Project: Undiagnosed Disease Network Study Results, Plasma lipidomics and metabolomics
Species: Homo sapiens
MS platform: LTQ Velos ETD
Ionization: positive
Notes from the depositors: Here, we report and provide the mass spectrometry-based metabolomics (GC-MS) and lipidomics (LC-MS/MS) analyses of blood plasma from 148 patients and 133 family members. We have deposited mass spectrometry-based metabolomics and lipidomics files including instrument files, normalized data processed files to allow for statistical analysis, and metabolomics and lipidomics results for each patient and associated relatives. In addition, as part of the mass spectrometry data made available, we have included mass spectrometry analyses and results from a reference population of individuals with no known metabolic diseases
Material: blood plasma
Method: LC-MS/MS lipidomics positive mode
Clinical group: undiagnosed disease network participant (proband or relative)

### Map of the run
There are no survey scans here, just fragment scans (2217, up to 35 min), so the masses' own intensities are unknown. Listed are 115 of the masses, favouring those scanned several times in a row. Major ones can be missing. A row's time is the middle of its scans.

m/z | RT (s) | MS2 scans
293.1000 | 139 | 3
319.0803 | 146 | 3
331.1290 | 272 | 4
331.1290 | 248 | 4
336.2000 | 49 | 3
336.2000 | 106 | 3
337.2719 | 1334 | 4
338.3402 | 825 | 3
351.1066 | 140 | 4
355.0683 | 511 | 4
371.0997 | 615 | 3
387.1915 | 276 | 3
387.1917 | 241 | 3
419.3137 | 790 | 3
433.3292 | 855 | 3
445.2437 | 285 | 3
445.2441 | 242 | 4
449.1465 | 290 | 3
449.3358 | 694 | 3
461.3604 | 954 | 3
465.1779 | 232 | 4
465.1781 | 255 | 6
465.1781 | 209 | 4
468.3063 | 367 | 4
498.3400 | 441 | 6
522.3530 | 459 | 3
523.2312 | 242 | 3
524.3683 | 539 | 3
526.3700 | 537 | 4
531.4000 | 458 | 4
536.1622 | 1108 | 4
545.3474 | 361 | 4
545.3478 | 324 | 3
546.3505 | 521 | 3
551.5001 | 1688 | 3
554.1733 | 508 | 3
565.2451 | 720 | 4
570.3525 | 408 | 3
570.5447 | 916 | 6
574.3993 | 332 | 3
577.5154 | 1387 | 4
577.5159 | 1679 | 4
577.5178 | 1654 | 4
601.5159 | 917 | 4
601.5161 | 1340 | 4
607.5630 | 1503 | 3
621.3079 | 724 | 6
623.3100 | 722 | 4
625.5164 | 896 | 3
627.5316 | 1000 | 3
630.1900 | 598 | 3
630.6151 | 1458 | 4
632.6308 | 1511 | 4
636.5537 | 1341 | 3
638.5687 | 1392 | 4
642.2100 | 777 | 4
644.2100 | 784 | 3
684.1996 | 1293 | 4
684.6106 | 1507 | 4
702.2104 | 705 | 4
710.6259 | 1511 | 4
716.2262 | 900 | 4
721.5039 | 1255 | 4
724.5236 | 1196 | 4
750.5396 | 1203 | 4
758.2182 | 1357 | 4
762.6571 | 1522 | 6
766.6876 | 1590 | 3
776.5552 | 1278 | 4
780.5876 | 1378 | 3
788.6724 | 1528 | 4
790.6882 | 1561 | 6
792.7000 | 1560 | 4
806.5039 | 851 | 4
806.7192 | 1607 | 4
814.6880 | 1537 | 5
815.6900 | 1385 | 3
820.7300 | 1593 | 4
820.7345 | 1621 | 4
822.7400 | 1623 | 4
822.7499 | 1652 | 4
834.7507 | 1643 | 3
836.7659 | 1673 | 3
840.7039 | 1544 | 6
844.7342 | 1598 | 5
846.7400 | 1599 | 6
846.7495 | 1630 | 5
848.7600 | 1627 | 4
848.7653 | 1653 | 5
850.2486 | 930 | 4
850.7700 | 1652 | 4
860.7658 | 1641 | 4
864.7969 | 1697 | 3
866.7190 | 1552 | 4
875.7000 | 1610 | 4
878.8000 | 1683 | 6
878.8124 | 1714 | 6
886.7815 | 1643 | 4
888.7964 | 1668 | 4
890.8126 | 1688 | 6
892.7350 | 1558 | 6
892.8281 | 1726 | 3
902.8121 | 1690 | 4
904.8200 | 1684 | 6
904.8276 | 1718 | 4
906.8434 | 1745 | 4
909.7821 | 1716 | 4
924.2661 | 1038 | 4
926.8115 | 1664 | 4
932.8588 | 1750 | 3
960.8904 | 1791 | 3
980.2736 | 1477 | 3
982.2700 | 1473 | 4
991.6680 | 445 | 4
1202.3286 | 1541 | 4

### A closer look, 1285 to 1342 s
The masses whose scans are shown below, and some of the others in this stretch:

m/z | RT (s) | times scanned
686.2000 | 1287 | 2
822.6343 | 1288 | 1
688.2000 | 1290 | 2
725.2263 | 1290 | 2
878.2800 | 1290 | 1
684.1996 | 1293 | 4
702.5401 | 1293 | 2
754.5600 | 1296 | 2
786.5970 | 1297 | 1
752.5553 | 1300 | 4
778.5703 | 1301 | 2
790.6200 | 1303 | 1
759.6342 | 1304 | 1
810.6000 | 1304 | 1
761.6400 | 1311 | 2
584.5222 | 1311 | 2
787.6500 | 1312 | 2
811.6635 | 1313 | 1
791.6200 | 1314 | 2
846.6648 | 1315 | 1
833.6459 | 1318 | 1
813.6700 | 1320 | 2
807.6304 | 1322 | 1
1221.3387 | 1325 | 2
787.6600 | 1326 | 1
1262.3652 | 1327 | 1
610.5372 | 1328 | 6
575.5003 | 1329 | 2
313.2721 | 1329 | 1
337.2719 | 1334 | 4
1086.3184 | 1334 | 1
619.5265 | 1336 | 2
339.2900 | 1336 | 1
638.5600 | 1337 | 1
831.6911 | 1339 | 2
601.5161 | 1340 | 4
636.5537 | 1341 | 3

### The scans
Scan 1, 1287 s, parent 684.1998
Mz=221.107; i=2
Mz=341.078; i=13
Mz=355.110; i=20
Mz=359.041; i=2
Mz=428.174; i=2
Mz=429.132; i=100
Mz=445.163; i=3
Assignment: Likely siloxane background ion. This scan alone may not settle the call.

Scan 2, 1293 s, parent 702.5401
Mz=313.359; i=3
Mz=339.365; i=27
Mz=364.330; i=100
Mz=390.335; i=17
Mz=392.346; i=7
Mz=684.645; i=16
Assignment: Ion formula probably C39H77NO7P+. This scan alone may not settle the call. Much of the strong signal is not assigned to this ion.

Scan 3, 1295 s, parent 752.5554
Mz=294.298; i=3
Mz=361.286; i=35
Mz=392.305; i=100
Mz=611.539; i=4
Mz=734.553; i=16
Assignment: Ion formula probably C43H79NO7P+. Class: Glycerophospholipids.
Annotated peaks:
361.286 C20H42O3P+

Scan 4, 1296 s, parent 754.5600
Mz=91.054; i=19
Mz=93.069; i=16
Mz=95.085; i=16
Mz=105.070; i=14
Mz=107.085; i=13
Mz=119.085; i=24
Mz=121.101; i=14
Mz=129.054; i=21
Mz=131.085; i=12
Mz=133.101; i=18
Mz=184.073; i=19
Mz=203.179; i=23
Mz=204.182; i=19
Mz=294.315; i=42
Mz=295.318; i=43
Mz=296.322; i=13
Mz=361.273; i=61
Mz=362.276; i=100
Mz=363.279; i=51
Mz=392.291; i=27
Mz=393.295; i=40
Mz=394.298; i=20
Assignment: Fragments with one fitting formula: 133.101 C10H13+, 131.085 C10H11+, 129.054 C6H9O3+, 121.101 C9H13+, 119.085 C9H11+, 107.085 C8H11+, 105.070 C8H9+, 95.085 C7H11+, 93.069 C7H9+, 91.054 C7H7+. Commonly read as 91.054 (benzyl or tropylium), though other structures fit. No confident formula. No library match.

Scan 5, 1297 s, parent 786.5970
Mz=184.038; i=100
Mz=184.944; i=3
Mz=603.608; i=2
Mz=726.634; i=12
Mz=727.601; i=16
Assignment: Ion formula probably C44H85NO8P+. Class: Glycerophospholipids.
Annotated peaks:
184.038 C11H6NO2+

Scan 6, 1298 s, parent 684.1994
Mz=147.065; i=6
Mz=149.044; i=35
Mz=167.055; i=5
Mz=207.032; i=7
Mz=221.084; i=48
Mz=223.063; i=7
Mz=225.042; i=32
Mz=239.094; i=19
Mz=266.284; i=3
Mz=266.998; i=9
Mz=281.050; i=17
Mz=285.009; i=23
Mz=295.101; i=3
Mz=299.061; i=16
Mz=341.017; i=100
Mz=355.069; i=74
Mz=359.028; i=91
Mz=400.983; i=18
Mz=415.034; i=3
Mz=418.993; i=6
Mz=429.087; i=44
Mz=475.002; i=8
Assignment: Fragments with one fitting formula: 149.044 C5H9O5+, 147.065 C6H11O4+. No confident formula. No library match.

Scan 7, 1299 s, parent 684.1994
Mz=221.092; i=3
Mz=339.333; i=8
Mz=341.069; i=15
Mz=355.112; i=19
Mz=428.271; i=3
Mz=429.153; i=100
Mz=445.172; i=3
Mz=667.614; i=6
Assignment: Likely siloxane background ion. This scan alone may not settle the call.

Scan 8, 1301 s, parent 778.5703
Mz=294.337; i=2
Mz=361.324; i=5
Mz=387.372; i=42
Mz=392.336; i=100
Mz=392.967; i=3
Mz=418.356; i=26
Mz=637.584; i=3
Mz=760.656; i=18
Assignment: Ion formula C45H81NO7P+; adduct and structure open. This scan alone may not settle the call.

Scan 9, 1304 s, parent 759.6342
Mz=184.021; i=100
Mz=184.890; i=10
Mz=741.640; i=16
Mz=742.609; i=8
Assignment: Ion formula probably C43H88N2O6P+. This scan alone may not settle the call. Much of the strong signal is not assigned to this ion.

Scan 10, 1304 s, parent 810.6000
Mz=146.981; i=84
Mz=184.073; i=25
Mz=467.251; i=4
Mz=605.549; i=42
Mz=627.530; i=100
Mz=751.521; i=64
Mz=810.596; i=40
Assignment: Ion formula probably C46H85NO8P+. This scan alone may not settle the call.

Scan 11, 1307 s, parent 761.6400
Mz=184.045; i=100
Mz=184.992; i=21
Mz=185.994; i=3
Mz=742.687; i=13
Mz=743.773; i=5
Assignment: Ion formula probably C43H88N2O6P+. What was isolated is the M+2 isotope of that ion.

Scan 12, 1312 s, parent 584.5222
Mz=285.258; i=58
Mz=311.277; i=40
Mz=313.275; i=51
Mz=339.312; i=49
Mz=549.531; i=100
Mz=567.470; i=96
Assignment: Ion formula C35H70NO5+; adduct and structure open. Much of the strong signal is not assigned to this ion.

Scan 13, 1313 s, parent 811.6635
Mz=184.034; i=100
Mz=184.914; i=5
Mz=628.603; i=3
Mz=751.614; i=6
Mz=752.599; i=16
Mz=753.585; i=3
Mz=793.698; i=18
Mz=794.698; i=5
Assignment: Ion formula probably C47H92N2O6P+. This scan alone may not settle the call. Much of the strong signal is not assigned to this ion.

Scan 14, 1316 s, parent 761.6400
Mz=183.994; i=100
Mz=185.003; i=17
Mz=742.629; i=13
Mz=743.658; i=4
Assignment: Ion formula probably C43H88N2O6P+. What was isolated is the M+2 isotope of that ion.

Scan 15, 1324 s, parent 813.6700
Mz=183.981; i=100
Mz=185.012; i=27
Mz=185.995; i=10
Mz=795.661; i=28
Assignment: Ion formula probably C47H92N2O6P+. What was isolated is the M+2 isotope of that ion.

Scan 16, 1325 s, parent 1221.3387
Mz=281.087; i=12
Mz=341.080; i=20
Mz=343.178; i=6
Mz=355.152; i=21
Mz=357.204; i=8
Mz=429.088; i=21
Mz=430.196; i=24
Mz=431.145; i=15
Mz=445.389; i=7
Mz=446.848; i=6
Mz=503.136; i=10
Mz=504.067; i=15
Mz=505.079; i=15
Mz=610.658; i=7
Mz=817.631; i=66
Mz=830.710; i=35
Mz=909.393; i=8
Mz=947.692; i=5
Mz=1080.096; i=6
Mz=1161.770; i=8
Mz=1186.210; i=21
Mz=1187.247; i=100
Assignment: Ion formula probably C62H61O26+. Much of the strong signal is not assigned to this ion.

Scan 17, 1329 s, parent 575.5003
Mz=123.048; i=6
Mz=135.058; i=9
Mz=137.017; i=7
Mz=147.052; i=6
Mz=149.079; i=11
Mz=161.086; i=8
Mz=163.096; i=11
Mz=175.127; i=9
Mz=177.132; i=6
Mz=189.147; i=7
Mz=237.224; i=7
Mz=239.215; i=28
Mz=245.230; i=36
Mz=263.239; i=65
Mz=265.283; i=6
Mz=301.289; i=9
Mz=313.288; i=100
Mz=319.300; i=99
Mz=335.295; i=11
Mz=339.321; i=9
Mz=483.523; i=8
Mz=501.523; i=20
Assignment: Ion formula probably C37H67O4+.

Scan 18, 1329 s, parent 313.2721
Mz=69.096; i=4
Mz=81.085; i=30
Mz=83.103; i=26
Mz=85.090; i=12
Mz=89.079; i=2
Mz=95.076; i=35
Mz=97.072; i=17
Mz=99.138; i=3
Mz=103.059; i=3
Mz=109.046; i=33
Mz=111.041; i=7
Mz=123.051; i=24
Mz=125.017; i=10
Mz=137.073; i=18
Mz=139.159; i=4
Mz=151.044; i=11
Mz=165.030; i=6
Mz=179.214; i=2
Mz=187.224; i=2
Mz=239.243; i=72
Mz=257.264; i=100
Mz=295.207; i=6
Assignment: Ion formula probably C19H37O3+. This scan alone may not settle the call. Much of the strong signal is not assigned to this ion.

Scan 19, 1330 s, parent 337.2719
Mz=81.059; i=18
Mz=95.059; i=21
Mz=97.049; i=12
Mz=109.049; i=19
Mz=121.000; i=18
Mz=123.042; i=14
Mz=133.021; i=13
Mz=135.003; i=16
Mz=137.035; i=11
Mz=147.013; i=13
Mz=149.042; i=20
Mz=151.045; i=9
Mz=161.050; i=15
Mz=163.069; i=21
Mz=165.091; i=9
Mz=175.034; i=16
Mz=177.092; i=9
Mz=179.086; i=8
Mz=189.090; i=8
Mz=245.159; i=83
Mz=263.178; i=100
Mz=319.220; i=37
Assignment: Ion formula C21H37O3+; adduct and structure open. This scan alone may not settle the call. Much of the strong signal is not assigned to this ion.

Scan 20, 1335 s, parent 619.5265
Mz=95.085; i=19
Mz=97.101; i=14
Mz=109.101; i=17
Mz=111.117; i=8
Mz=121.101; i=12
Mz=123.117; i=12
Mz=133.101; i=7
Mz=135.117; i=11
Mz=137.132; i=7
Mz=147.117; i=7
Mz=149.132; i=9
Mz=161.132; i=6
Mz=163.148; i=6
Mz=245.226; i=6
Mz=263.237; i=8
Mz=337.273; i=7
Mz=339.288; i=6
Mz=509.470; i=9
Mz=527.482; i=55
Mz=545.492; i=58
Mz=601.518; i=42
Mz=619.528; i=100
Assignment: C39H71O5+; most likely C39H70O5 as [M+H]+. No structure assigned.
Annotated peaks:
619.528 precursor
601.518 C39H69O4+ (loss of H2O)
545.492 C36H65O3+ (loss of C3H6O2)
527.482 C36H63O2+ (loss of C3H8O3)
509.470 C36H61O+
339.288 C21H39O3+
337.273 C21H37O3+
263.237 C18H31O+
245.226 C18H29+
163.148 C12H19+
161.132 C12H17+
149.132 C11H17+
147.117 C11H15+
137.132 C10H17+
135.117 C10H15+
133.101 C10H13+
123.117 C9H15+
121.101 C9H13+
111.117 C8H15+
109.101 C8H13+
97.101 C7H13+
95.085 C7H11+

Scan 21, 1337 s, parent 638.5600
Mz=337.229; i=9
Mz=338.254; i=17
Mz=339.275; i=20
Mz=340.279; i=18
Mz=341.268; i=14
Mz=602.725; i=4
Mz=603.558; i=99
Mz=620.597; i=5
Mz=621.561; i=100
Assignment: Ion formula probably C39H74NO5+. What was isolated is the M+2 isotope of that ion.

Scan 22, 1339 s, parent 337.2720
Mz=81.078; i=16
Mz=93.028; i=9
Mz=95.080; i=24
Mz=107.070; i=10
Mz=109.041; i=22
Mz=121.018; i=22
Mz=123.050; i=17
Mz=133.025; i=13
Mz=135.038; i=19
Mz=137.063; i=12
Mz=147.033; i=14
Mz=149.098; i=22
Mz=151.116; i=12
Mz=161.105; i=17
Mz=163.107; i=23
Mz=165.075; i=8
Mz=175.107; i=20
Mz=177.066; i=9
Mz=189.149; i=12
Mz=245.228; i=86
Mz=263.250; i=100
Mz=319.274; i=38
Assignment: Ion formula probably C21H37O3+. Much of the strong signal is not assigned to this ion.

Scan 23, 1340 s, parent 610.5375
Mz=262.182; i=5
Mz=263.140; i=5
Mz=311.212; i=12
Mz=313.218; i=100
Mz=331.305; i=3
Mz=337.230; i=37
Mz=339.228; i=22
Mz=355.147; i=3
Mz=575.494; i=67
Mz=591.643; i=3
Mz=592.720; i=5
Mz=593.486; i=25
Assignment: Ion formula probably C37H72NO5+.

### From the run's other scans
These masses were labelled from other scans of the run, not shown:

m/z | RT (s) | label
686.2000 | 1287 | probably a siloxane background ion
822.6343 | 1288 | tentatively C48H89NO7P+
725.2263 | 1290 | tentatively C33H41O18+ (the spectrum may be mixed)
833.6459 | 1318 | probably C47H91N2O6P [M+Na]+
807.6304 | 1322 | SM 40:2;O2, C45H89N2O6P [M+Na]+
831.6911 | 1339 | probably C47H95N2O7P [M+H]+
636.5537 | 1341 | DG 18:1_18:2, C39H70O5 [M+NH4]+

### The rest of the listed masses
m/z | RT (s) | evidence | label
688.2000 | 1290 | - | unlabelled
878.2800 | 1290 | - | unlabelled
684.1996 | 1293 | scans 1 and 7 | probably a siloxane background ion
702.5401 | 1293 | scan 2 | tentatively C39H77NO7P+ (the spectrum may be mixed)
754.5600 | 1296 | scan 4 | unlabelled
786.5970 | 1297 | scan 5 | tentatively C44H85NO8P+
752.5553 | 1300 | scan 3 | tentatively C43H79NO7P+
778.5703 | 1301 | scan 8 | probably C45H81NO7P+
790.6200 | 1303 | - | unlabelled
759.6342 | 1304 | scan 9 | tentatively C43H88N2O6P+ (the spectrum may be mixed)
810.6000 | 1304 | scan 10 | tentatively C46H85NO8P+
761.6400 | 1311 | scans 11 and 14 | perhaps an isotope peak of C43H88N2O6P+
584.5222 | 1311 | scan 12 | probably C35H70NO5+ (the spectrum may be mixed)
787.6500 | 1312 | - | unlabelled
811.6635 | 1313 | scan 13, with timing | probably [M+H]+ of the molecule that gives 833.6459 (C47H91N2O6P)
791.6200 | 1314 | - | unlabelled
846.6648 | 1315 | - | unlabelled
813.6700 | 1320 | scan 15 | perhaps an isotope peak of C47H92N2O6P+
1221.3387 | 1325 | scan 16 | tentatively C62H61O26+ (the spectrum may be mixed)
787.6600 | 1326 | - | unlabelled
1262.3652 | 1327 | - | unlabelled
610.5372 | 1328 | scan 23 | tentatively C37H72NO5+
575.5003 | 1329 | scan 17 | tentatively C37H67O4+
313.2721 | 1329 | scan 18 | tentatively C19H37O3+ (the spectrum may be mixed)
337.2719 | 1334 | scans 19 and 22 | probably C21H37O3+ (the spectrum may be mixed)
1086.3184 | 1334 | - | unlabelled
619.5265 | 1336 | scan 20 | probably C39H70O5 [M+H]+
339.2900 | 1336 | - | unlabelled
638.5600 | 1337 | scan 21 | perhaps an isotope peak of C39H74NO5+
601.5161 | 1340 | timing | probably [M+H-H2O]+ of the molecule that gives 636.5537 (DG 18:1_18:2)

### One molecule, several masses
- At 1318 s, 2 masses probably come from one molecule, C47H91N2O6P: 833.6459 [M+Na]+ and 811.6635 [M+H]+.
- At 1341 s, 2 masses probably come from one molecule, DG 18:1_18:2 (C39H70O5): 636.5537 [M+NH4]+ and 601.5161 [M+H-H2O]+.